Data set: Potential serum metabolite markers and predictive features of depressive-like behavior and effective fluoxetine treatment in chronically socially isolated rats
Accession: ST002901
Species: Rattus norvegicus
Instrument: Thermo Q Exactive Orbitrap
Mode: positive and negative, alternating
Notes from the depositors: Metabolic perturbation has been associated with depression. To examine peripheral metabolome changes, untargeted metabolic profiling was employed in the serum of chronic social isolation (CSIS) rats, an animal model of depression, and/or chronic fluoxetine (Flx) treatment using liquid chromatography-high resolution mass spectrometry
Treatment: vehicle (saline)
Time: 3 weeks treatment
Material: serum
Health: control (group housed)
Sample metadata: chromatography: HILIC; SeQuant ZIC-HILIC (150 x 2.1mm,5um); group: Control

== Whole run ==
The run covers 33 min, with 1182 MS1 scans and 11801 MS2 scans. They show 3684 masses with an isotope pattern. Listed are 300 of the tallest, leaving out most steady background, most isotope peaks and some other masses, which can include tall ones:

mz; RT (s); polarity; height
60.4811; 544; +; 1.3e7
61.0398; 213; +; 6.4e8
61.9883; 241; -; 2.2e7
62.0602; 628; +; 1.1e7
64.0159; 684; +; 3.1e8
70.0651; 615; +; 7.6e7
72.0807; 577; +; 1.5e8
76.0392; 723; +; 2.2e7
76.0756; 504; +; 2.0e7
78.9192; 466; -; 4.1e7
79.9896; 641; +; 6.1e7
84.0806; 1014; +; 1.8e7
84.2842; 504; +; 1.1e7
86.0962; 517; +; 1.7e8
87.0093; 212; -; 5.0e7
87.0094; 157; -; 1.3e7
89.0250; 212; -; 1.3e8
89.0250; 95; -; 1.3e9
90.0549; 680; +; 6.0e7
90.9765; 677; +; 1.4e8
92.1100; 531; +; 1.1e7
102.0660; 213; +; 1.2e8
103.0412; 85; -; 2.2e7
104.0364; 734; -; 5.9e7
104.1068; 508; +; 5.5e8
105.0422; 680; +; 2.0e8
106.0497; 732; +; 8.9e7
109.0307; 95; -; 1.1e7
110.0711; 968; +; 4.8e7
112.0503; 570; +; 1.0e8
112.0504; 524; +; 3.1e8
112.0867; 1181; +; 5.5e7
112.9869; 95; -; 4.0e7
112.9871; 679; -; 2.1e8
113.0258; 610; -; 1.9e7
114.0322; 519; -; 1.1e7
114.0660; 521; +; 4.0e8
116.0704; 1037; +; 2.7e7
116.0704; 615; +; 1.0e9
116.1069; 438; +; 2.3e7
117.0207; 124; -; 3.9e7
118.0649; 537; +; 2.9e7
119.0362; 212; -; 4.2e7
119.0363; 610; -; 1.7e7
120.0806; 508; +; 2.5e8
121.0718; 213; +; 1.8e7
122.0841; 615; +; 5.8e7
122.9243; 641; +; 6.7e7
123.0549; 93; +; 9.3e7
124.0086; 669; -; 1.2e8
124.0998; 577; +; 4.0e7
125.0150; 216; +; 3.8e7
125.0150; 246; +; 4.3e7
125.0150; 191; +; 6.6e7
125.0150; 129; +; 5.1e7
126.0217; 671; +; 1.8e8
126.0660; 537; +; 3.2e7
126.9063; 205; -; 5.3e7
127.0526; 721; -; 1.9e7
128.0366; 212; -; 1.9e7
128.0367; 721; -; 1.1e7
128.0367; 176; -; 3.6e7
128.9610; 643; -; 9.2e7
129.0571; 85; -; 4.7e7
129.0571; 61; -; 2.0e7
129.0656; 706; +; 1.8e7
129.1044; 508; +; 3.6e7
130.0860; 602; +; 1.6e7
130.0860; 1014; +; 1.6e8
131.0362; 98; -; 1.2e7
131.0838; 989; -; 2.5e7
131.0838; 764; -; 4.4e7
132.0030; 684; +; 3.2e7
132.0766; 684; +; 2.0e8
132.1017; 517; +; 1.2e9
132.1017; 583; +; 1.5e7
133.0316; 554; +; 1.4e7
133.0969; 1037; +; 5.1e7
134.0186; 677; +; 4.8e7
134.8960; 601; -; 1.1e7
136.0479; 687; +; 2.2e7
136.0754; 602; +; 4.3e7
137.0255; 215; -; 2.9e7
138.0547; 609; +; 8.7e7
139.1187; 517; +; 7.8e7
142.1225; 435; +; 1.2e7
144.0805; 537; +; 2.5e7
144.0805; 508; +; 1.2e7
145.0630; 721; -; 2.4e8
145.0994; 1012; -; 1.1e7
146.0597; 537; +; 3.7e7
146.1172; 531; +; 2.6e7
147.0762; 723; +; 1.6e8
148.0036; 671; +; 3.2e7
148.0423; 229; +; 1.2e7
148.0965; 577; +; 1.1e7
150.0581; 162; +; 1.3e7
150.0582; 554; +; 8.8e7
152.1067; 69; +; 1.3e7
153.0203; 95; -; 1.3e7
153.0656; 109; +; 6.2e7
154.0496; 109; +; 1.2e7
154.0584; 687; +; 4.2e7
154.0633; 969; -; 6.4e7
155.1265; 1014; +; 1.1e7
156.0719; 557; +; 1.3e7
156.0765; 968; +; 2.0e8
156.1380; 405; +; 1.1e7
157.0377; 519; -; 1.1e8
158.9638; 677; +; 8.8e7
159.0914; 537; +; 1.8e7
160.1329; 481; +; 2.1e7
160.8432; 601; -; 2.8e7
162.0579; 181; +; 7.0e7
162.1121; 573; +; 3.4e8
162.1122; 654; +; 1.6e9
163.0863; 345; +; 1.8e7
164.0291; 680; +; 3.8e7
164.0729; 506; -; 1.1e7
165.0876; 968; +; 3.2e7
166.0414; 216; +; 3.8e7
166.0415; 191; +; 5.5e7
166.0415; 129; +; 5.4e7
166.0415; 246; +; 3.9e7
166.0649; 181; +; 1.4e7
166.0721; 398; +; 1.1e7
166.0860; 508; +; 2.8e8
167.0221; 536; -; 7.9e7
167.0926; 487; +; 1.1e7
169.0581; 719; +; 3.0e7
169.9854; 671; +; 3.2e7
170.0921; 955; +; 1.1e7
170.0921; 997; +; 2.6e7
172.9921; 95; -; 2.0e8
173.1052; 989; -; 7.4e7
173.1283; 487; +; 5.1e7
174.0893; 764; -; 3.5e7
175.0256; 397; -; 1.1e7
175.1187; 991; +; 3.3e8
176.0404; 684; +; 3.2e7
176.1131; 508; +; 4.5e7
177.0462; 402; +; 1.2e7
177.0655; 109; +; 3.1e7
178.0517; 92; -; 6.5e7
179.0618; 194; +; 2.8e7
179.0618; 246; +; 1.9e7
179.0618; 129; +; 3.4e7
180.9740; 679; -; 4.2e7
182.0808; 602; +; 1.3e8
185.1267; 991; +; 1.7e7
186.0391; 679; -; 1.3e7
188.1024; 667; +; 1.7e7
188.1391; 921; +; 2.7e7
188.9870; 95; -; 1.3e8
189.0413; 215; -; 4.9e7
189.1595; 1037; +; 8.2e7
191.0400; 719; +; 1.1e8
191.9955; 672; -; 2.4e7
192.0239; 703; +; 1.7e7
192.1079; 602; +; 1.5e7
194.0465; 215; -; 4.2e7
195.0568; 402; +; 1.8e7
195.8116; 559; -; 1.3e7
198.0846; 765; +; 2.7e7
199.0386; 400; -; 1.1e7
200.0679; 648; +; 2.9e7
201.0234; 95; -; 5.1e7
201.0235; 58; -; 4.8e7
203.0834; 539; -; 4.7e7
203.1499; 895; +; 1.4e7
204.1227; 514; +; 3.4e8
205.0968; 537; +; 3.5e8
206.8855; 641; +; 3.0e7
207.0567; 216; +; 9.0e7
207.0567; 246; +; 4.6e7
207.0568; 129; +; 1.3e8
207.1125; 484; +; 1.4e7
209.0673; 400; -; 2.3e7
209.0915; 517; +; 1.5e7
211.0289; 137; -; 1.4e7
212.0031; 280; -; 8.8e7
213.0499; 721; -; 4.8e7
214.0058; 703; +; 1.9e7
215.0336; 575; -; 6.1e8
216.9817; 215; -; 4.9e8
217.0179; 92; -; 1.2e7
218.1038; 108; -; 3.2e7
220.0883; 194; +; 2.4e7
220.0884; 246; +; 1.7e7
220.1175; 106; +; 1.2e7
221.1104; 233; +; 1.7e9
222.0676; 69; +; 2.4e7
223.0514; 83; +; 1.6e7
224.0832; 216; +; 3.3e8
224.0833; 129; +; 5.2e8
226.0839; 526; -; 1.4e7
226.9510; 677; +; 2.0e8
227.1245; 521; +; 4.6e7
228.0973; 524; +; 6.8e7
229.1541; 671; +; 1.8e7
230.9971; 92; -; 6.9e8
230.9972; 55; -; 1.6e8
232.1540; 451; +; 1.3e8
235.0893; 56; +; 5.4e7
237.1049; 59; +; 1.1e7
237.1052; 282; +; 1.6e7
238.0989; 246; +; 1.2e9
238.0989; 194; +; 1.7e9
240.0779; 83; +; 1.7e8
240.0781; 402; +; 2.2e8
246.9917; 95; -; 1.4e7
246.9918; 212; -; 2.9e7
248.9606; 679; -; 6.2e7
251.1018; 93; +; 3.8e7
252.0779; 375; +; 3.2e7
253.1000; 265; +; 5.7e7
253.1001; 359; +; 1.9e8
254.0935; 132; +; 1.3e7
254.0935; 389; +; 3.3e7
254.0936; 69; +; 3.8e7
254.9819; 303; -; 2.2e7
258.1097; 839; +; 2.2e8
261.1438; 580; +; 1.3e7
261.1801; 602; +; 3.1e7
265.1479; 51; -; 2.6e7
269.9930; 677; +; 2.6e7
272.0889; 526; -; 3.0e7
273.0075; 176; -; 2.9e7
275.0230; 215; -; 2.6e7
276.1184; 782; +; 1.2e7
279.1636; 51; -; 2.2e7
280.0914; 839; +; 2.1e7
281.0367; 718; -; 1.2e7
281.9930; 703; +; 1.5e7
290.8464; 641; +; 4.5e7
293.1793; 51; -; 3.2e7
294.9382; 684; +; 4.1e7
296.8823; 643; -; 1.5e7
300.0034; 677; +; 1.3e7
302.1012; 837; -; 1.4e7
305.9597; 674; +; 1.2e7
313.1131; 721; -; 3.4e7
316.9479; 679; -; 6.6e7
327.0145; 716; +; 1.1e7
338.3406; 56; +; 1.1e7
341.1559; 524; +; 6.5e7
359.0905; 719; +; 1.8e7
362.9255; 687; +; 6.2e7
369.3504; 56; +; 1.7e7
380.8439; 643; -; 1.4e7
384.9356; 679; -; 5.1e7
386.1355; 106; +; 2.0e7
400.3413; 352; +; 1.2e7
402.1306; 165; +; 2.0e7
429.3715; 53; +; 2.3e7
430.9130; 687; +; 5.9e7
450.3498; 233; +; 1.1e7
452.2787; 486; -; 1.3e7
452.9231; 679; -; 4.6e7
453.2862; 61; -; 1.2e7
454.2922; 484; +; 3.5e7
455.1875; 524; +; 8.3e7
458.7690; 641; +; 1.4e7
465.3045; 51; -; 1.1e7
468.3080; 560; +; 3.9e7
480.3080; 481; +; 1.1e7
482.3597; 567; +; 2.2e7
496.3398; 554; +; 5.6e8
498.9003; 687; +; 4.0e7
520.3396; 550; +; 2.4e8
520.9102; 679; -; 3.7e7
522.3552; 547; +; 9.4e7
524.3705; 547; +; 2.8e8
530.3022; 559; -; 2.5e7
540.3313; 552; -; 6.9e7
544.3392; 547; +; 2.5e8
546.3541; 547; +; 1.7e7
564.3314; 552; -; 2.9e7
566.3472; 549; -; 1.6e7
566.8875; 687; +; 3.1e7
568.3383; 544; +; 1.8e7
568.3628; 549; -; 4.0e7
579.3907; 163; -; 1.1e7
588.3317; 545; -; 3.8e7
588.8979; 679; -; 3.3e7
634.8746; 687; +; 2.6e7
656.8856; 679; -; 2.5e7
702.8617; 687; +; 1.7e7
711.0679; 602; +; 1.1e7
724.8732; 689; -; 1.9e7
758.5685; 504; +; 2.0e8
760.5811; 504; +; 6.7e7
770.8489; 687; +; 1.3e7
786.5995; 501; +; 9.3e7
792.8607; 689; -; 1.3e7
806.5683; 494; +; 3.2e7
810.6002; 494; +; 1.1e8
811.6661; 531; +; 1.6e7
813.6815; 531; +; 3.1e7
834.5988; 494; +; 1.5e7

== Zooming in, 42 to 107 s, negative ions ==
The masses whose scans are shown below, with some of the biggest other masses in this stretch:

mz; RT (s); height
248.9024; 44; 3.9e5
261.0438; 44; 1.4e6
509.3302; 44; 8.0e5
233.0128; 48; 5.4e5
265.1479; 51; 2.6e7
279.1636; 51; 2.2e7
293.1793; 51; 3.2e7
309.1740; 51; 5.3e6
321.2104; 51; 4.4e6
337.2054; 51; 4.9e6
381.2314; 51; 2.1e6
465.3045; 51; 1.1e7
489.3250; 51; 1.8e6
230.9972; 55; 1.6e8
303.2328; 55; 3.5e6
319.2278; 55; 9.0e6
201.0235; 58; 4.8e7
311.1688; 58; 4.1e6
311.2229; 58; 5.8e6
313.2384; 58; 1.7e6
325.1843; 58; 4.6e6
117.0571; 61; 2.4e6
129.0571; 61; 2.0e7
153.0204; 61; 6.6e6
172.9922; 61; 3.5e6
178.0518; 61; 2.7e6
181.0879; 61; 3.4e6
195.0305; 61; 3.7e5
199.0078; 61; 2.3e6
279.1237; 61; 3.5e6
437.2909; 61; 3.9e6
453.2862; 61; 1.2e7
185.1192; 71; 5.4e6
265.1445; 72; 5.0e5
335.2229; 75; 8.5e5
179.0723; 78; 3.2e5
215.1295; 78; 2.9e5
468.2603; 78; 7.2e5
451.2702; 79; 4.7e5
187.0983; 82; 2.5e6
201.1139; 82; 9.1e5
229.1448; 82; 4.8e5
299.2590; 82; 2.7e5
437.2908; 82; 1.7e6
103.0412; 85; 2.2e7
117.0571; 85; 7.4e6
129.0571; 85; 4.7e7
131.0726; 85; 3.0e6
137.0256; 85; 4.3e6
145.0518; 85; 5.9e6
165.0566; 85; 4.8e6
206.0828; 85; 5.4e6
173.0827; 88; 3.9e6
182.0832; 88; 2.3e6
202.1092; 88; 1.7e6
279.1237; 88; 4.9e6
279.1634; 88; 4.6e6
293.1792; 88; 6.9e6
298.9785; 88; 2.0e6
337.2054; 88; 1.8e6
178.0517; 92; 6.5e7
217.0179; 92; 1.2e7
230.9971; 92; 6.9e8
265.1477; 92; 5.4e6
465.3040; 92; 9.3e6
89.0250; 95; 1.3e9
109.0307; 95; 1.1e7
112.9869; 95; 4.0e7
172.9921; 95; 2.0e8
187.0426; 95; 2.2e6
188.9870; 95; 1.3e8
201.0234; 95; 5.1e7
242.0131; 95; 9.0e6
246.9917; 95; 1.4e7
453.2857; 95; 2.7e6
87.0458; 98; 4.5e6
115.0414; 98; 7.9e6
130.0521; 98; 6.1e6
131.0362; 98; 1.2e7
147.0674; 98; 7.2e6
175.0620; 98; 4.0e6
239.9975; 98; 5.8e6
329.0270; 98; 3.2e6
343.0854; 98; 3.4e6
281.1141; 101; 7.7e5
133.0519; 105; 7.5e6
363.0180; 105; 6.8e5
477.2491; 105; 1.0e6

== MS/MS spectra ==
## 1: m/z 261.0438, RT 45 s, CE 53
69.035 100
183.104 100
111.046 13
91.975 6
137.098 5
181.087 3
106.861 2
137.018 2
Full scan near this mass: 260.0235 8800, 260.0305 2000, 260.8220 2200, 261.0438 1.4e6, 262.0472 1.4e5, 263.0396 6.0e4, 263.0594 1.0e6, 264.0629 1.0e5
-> Tentative composition C10H13O6S-. This scan alone may not settle the call.
Peaks: 137.098 C9H13O-; 111.046 C6H7O2-; 69.035 C4H5O-

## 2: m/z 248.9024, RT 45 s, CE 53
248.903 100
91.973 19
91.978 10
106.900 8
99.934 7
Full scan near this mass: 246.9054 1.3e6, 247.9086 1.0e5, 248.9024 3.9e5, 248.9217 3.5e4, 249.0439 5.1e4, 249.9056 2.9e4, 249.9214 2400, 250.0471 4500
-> Likely inorganic or metal-containing ion.

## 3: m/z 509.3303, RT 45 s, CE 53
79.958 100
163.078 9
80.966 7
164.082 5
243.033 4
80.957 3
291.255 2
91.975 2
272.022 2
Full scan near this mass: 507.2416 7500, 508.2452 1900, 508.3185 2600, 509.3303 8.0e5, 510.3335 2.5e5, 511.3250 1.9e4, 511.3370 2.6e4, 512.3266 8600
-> C29H49O5S-; most likely C29H50O5S as [M-H]-. No structure assigned. Class: Prenol lipids.
Peaks: 163.078 C10H11O2-; 80.966 HO3S-
Structure candidates for C29H50O5S [M-H]-, most likely first: Cc1c(C)c2c(c(C)c1OS(=O)(=O)O)CCC(C)(CCCC(C)CCCC(C)CCCC(C)C)O2 (in silico) 21%; none of these 79%

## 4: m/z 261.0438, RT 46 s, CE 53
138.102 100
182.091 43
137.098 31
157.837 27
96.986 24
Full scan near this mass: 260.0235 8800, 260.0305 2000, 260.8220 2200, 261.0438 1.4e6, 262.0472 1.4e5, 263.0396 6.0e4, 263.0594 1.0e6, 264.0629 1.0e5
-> Tentative composition C10H13O6S-. This scan alone may not settle the call. Some main peaks are unassigned, so the spectrum may be mixed.

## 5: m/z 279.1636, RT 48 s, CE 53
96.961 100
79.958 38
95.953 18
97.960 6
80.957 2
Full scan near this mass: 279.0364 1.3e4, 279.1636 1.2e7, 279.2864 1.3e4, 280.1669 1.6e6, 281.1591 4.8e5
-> Likely calcium adduct ion: CaC15H27O2-.

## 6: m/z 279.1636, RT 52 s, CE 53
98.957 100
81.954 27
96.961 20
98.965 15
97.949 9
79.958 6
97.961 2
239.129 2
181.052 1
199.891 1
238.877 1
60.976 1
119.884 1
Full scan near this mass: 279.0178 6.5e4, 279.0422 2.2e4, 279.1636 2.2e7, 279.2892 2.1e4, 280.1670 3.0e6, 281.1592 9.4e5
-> Likely inorganic or metal-containing ion.

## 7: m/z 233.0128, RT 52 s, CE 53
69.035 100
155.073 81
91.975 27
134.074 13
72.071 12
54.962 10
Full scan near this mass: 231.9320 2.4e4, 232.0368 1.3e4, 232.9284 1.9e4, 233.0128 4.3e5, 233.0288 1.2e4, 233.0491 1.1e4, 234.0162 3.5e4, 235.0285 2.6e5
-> Tentative composition C8H9O6S-. This scan alone may not settle the call.
Peaks: 69.035 C4H5O-

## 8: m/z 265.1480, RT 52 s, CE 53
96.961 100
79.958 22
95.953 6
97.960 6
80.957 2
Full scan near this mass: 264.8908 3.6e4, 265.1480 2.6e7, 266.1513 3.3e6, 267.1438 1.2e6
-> [M-H]- of C12H26O4S; a weak lead is Dodecyl sulfate, CCCCCCCCCCCCOS(=O)(=O)O or something close to it. Class: Organic sulfuric acids and derivatives.
Peaks: 96.961 HO4S-

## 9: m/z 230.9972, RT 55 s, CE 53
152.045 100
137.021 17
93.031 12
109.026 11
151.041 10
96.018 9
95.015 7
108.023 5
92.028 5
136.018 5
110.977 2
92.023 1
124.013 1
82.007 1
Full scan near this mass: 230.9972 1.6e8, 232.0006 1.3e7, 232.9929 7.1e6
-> Tentative composition C8H7O6S-. Some main peaks are unassigned, so the spectrum may be mixed.

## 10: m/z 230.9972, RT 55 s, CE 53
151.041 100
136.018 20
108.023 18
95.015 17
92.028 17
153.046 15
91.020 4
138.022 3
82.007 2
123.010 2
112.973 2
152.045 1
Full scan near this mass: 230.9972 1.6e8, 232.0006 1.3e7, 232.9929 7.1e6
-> Tentative composition C8H7O6S-.
Peaks: 151.041 C8H7O3- (SO3 lost); 136.018 C7H4O3-•; 108.023 C6H4O2-•; 95.015 C5H3O2-; 92.028 C6H4O-•
Structure candidates for C8H8O6S [M-H]-, most likely first: methyl-4-hydroxybenzoate O-sulfate, COC(=O)c1ccc(OS(=O)(=O)O)cc1 19%; Vanillin-4-sulfate, COc1cc(C=O)ccc1OS(=O)(=O)O 4%; none of these 77%

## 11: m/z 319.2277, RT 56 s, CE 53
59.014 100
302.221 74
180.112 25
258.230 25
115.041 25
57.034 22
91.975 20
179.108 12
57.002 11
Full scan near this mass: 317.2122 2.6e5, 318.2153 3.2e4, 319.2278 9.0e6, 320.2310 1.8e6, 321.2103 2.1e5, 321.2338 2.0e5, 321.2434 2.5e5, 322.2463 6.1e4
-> Tentative composition C20H31O3-.
Peaks: 179.108 C11H15O2-; 115.041 C5H7O3-; 59.014 C2H3O2-; 57.034 C3H5O-

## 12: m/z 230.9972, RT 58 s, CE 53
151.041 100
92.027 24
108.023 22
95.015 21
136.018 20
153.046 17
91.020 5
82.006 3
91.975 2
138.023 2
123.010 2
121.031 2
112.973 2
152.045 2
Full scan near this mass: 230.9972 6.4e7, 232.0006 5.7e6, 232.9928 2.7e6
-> Tentative composition C8H7O6S-.
Peaks: 151.041 C8H7O3- (SO3 lost); 136.018 C7H4O3-•; 108.023 C6H4O2-•; 95.015 C5H3O2-; 92.027 C6H4O-•
Structure candidates for C8H8O6S [M-H]-, most likely first: methyl-4-hydroxybenzoate O-sulfate, COC(=O)c1ccc(OS(=O)(=O)O)cc1 19%; Vanillin-4-sulfate, COc1cc(C=O)ccc1OS(=O)(=O)O 4%; none of these 77%

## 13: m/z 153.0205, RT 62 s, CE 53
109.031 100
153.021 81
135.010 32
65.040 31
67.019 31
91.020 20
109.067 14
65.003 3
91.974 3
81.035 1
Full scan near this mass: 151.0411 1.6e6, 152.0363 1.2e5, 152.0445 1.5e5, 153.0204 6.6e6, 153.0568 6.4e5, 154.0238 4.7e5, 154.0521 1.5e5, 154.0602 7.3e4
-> C7H5O4-; most likely C7H6O4 as [M-H]-. No structure assigned.
Peaks: 153.021 precursor; 109.031 C6H5O2- (CO2 lost); 67.019 C4H3O- (C3H2O3 lost); 65.040 C5H5- (C2O4 lost)
Structure candidates for C7H6O4 [M-H]-, most likely first: 3,5-dihydroxybenzoic acid, O=C(O)c1cc(O)cc(O)c1 13%; 2,4-Dihydroxybenzoic acid, O=C(O)c1ccc(O)cc1O 8%; 2,6-Dihydroxybenzoic acid, O=C(O)c1c(O)cccc1O 7%; none of these 72%

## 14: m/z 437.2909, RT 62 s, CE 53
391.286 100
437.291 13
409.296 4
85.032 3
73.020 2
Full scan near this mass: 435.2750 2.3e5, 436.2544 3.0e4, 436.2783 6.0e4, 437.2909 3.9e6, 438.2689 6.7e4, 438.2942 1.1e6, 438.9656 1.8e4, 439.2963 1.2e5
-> Composition C25H41O6-; not identified further. Class: Steroids and steroid derivatives.
Peaks: 437.291 precursor; 391.286 C24H39O4- (CH2O2 lost)

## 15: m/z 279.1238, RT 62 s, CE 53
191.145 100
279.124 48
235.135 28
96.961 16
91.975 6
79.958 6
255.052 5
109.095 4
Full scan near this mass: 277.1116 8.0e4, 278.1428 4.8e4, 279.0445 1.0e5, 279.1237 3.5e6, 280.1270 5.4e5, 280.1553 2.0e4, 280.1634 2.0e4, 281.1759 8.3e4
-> C15H19O5-; most likely C15H20O5 as [M-H]-. No structure assigned.
Peaks: 279.124 precursor; 235.135 C14H19O3- (CO2 lost); 191.145 C13H19O- (C2O4 lost)

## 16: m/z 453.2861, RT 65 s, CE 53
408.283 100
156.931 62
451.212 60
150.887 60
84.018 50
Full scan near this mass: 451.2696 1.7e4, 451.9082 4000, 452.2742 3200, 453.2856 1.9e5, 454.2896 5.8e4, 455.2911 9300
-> Composition C25H41O7-; not identified further. This scan alone may not settle the call. Some main peaks are unassigned, so the spectrum may be mixed.

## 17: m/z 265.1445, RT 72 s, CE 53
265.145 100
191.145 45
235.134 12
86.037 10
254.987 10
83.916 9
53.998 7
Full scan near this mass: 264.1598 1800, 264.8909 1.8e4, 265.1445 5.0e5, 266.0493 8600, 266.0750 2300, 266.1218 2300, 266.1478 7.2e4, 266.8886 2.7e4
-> C15H21O4-; most likely C15H22O4 as [M-H]-. No structure assigned. Class: Prenol lipids.
Peaks: 265.145 precursor; 235.134 C14H19O3- (CH2O lost); 191.145 C13H19O- (C2H2O3 lost)
Structure candidates for C15H22O4 [M-H]-, most likely first: CC1C(=O)CC2C3CCC(C(=O)O)C12CC3(C)CO 45%; none of these 55%

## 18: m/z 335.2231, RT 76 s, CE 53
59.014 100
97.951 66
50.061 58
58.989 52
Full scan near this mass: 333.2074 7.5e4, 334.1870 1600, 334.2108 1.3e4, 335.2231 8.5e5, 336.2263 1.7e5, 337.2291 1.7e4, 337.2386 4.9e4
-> Tentative composition C20H31O4-. Some main peaks are unassigned, so the spectrum may be mixed.

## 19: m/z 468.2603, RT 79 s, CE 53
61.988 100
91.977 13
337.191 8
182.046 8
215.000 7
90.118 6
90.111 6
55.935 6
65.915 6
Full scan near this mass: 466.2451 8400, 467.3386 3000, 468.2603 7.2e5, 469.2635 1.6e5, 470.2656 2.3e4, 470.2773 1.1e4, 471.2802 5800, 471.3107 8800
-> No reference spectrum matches. Tentative formulas, best first: C24H38NO8- 0.53.

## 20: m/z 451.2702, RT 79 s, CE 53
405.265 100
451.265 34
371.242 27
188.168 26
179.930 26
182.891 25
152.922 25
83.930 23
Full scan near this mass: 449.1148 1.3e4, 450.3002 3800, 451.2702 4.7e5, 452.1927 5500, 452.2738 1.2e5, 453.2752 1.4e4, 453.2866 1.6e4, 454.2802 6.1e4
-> Tentative composition C25H39O7-.

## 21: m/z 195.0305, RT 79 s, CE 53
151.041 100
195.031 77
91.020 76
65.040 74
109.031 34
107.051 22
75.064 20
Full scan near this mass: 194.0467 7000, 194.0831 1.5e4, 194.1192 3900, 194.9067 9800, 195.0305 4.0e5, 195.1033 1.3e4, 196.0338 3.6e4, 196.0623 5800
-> C9H7O5-; most likely C9H8O5 as [M-H]-. No structure assigned.
Peaks: 195.031 precursor; 151.041 C8H7O3- (CO2 lost); 107.051 C7H7O- (C2O4 lost); 65.040 C5H5-
Structure candidates for C9H8O5 [M-H]-, most likely first: (3-carboxyoxyphenyl) acetate, CC(=O)Oc1cccc(OC(=O)O)c1 16%; none of these 84%

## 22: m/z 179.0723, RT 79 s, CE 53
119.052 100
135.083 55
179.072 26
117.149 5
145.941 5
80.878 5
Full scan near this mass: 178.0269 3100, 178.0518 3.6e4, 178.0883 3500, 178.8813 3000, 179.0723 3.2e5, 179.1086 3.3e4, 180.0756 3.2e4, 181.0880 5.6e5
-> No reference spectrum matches. Formula: undetermined. Neutral losses: CO2 to 135.083, C2H4O2 to 119.052.

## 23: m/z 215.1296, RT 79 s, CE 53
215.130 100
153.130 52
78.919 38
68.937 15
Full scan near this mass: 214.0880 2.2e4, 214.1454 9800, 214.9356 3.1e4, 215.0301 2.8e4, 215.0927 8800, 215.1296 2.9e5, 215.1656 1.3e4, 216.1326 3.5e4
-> Tentative composition C11H19O4-. This scan alone may not settle the call.

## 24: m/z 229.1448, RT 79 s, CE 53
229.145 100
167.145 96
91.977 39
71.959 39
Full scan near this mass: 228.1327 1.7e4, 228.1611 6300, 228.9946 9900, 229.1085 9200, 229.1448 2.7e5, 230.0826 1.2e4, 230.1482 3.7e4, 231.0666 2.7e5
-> Tentative composition C12H21O4-.
Peaks: 229.145 precursor; 167.145 C11H19O- (CH2O3 lost)
Structure candidates for C12H22O4 [M-H]-, most likely first: Dodecanedioic acid, O=C(O)CCCCCCCCCCC(=O)O 27%; none of these 73%

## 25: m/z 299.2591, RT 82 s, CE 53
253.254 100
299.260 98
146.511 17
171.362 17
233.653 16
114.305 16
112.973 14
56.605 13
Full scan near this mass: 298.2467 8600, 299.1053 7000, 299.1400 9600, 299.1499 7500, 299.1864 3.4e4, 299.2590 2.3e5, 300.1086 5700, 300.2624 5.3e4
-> Composition C18H35O3-; not identified further. Class: Fatty Acyls. This scan alone may not settle the call.
Peaks: 299.260 precursor; 253.254 C17H33O- (CH2O2 lost)

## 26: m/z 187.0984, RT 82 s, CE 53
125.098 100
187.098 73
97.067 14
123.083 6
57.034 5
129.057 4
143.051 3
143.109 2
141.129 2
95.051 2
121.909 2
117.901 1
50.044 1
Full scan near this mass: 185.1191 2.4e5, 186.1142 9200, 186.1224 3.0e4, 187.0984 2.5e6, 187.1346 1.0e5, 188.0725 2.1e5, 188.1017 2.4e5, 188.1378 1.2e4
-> Azelaic acid, O=C(O)CCCCCCCC(=O)O; C9H16O4, [M-H]-. No standard was run. Class: Fatty Acyls.
Peaks: 187.098 precursor; 129.057 C6H9O3- (C3H6O lost); 125.098 C8H13O- (CH2O3 lost); 123.083 C8H11O- (CH2O2 + H2O lost); 97.067 C6H9O- (C3H6O3 lost); 57.034 C3H5O-
Structure candidates for C9H16O4 [M-H]-, most likely first: Azelaic acid, O=C(O)CCCCCCCC(=O)O 90%; none of these 10%

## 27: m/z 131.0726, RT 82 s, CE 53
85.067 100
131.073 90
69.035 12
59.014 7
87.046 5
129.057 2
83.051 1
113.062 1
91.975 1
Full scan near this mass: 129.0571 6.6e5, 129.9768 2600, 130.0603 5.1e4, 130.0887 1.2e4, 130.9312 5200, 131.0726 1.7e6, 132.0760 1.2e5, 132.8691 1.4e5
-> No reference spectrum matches. Formula: undetermined. Neutral losses: CH2O2 to 85.067.

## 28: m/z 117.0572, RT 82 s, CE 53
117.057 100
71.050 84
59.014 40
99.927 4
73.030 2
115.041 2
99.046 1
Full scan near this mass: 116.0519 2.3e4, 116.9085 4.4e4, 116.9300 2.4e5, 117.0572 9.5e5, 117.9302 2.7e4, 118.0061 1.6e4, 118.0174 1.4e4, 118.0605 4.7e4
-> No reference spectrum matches. Formula: undetermined.

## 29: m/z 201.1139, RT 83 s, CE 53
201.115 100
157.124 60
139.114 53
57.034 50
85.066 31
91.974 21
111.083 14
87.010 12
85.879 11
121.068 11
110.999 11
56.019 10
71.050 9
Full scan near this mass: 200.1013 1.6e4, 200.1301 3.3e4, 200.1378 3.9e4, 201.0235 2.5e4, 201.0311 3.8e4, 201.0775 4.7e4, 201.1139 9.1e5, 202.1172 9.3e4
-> C10H17O4-; most likely C10H18O4 as [M-H]-. No structure assigned. Class: Fatty Acyls.
Peaks: 201.115 precursor; 157.124 C9H17O2- (CO2 lost); 87.010 C3H3O3-; 85.066 C5H9O-; 71.050 C4H7O-; 57.034 C3H5O-
Structure candidates for C10H18O4 [M-H]-, most likely first: Sebacic acid, O=C(O)CCCCCCCCC(=O)O 27%; 3-tert-butyladipic acid, CC(C)(C)C(CCC(=O)O)CC(=O)O 5%; none of these 68%

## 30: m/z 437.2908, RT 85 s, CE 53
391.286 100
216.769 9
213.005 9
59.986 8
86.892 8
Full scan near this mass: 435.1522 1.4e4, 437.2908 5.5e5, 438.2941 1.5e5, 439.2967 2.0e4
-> Composition C25H41O6-; not identified further.
Peaks: 391.286 C24H39O4- (CH2O2 lost)

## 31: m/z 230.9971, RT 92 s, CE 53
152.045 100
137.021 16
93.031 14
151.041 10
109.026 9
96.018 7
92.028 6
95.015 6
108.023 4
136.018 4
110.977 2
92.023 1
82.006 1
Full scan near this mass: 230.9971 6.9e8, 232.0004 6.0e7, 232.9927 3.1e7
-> Tentative composition C8H7O6S-. Some main peaks are unassigned, so the spectrum may be mixed.

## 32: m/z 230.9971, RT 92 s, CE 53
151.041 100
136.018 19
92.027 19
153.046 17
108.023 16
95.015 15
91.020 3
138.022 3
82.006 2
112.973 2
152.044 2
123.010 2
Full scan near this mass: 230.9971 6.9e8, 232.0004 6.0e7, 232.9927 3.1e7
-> Tentative composition C8H7O6S-.
Peaks: 151.041 C8H7O3- (SO3 lost); 136.018 C7H4O3-•; 108.023 C6H4O2-•; 95.015 C5H3O2-; 92.027 C6H4O-•
Structure candidates for C8H8O6S [M-H]-, most likely first: methyl-4-hydroxybenzoate O-sulfate, COC(=O)c1ccc(OS(=O)(=O)O)cc1 22%; Vanillin-4-sulfate, COc1cc(C=O)ccc1OS(=O)(=O)O 4%; none of these 74%

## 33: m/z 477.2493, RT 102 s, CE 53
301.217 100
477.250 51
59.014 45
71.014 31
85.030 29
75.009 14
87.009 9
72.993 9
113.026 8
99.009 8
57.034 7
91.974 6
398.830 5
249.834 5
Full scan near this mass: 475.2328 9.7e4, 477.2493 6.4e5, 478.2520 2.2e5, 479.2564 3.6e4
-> Tentative composition C26H37O8-.
Peaks: 477.250 precursor; 301.217 C20H29O2-; 113.026 C5H5O3-; 99.009 C4H3O3-; 87.009 C3H3O3-; 85.030 C4H5O2-; 75.009 C2H3O3-; 72.993 C2HO3-; 71.014 C3H3O2-; 59.014 C2H3O2-; 57.034 C3H5O-

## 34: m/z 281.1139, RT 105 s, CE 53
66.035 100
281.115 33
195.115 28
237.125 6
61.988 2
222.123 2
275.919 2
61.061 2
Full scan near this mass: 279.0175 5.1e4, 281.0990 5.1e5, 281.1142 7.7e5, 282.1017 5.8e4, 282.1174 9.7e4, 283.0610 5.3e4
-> Best formula C13H18N2O5 as [M-H]-; not identified further.
Peaks: 281.115 precursor; 237.125 C12H17N2O3- (CO2 lost); 195.115 C10H15N2O2- (C3H2O3 lost); 66.035 C4H4N-

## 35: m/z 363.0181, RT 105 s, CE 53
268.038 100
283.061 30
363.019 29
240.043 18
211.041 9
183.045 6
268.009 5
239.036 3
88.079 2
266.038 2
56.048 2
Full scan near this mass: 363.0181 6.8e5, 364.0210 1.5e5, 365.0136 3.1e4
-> C16H11O8S-; most likely C16H12O8S as [M-H]-. No structure assigned.
Peaks: 363.019 precursor; 268.038 C15H8O5-•; 240.043 C14H8O4-•; 211.041 C13H7O3-; 183.045 C12H7O2-

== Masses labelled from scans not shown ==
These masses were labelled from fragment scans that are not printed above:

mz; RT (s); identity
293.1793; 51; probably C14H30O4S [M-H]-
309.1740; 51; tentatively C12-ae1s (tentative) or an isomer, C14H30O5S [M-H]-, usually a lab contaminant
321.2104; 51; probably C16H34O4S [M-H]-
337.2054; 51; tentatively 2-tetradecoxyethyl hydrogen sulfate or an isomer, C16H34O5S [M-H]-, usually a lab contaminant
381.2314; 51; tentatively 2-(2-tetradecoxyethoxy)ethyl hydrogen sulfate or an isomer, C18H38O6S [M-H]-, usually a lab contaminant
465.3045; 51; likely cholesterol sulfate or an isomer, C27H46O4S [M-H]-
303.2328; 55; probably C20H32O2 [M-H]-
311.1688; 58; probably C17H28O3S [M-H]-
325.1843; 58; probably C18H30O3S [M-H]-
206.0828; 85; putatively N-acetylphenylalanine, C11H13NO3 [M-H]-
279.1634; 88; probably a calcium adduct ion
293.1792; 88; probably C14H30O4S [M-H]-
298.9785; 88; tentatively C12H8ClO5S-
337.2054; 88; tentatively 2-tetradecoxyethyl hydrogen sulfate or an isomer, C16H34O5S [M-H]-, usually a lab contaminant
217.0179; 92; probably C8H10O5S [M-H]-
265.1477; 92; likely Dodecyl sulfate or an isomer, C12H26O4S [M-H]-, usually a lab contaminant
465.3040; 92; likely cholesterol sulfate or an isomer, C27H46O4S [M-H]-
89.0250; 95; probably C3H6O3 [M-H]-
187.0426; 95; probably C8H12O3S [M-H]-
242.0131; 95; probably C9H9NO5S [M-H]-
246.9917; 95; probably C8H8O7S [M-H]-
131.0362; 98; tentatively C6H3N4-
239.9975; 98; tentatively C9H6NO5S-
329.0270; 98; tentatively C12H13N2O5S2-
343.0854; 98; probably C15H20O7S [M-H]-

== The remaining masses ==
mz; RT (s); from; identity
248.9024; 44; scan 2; probably an inorganic or metal-containing ion
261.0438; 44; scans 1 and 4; tentatively C10H13O6S-
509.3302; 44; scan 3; probably C29H50O5S [M-H]-
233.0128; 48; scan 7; tentatively C8H9O6S-
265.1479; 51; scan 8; tentatively Dodecyl sulfate or an isomer, C12H26O4S [M-H]-, usually a lab contaminant
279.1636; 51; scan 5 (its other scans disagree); probably a calcium adduct ion
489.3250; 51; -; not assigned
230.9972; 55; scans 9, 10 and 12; tentatively C8H7O6S- (the spectrum may be mixed)
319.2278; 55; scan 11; tentatively C20H31O3-
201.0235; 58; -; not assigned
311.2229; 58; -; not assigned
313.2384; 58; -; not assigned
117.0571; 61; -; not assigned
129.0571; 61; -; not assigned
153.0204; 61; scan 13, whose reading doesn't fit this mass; not assigned
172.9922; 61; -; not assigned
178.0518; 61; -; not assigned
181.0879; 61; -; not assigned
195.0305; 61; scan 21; probably C9H8O5 [M-H]-
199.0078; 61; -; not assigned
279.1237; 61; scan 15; probably C15H20O5 [M-H]-
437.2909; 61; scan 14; C25H41O6-
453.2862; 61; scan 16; probably C25H41O7- (the spectrum may be mixed)
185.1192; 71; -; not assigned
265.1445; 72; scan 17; probably C15H22O4 [M-H]-
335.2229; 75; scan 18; tentatively C20H31O4- (the spectrum may be mixed)
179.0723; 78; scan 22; not assigned
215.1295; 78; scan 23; tentatively C11H19O4-
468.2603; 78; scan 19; not assigned
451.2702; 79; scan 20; tentatively C25H39O7-
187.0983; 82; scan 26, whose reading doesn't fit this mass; not assigned
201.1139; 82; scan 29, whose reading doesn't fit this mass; not assigned
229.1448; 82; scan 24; tentatively C12H21O4-
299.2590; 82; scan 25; probably C18H35O3-
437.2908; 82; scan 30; C25H41O6-
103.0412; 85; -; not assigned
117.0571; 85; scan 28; not assigned
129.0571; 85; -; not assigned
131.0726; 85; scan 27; not assigned
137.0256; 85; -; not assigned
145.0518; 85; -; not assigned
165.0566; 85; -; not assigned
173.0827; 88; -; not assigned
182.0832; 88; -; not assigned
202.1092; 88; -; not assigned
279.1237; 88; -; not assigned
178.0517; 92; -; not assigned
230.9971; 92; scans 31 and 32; tentatively C8H7O6S- (the spectrum may be mixed)
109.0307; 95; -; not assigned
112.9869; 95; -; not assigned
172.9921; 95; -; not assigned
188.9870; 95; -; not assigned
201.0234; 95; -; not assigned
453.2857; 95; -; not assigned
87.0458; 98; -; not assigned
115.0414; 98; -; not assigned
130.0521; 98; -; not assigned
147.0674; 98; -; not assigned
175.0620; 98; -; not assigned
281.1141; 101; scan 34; probably C13H18N2O5 [M-H]-
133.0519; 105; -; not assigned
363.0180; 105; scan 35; probably C16H12O8S [M-H]-
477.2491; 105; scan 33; tentatively C26H37O8-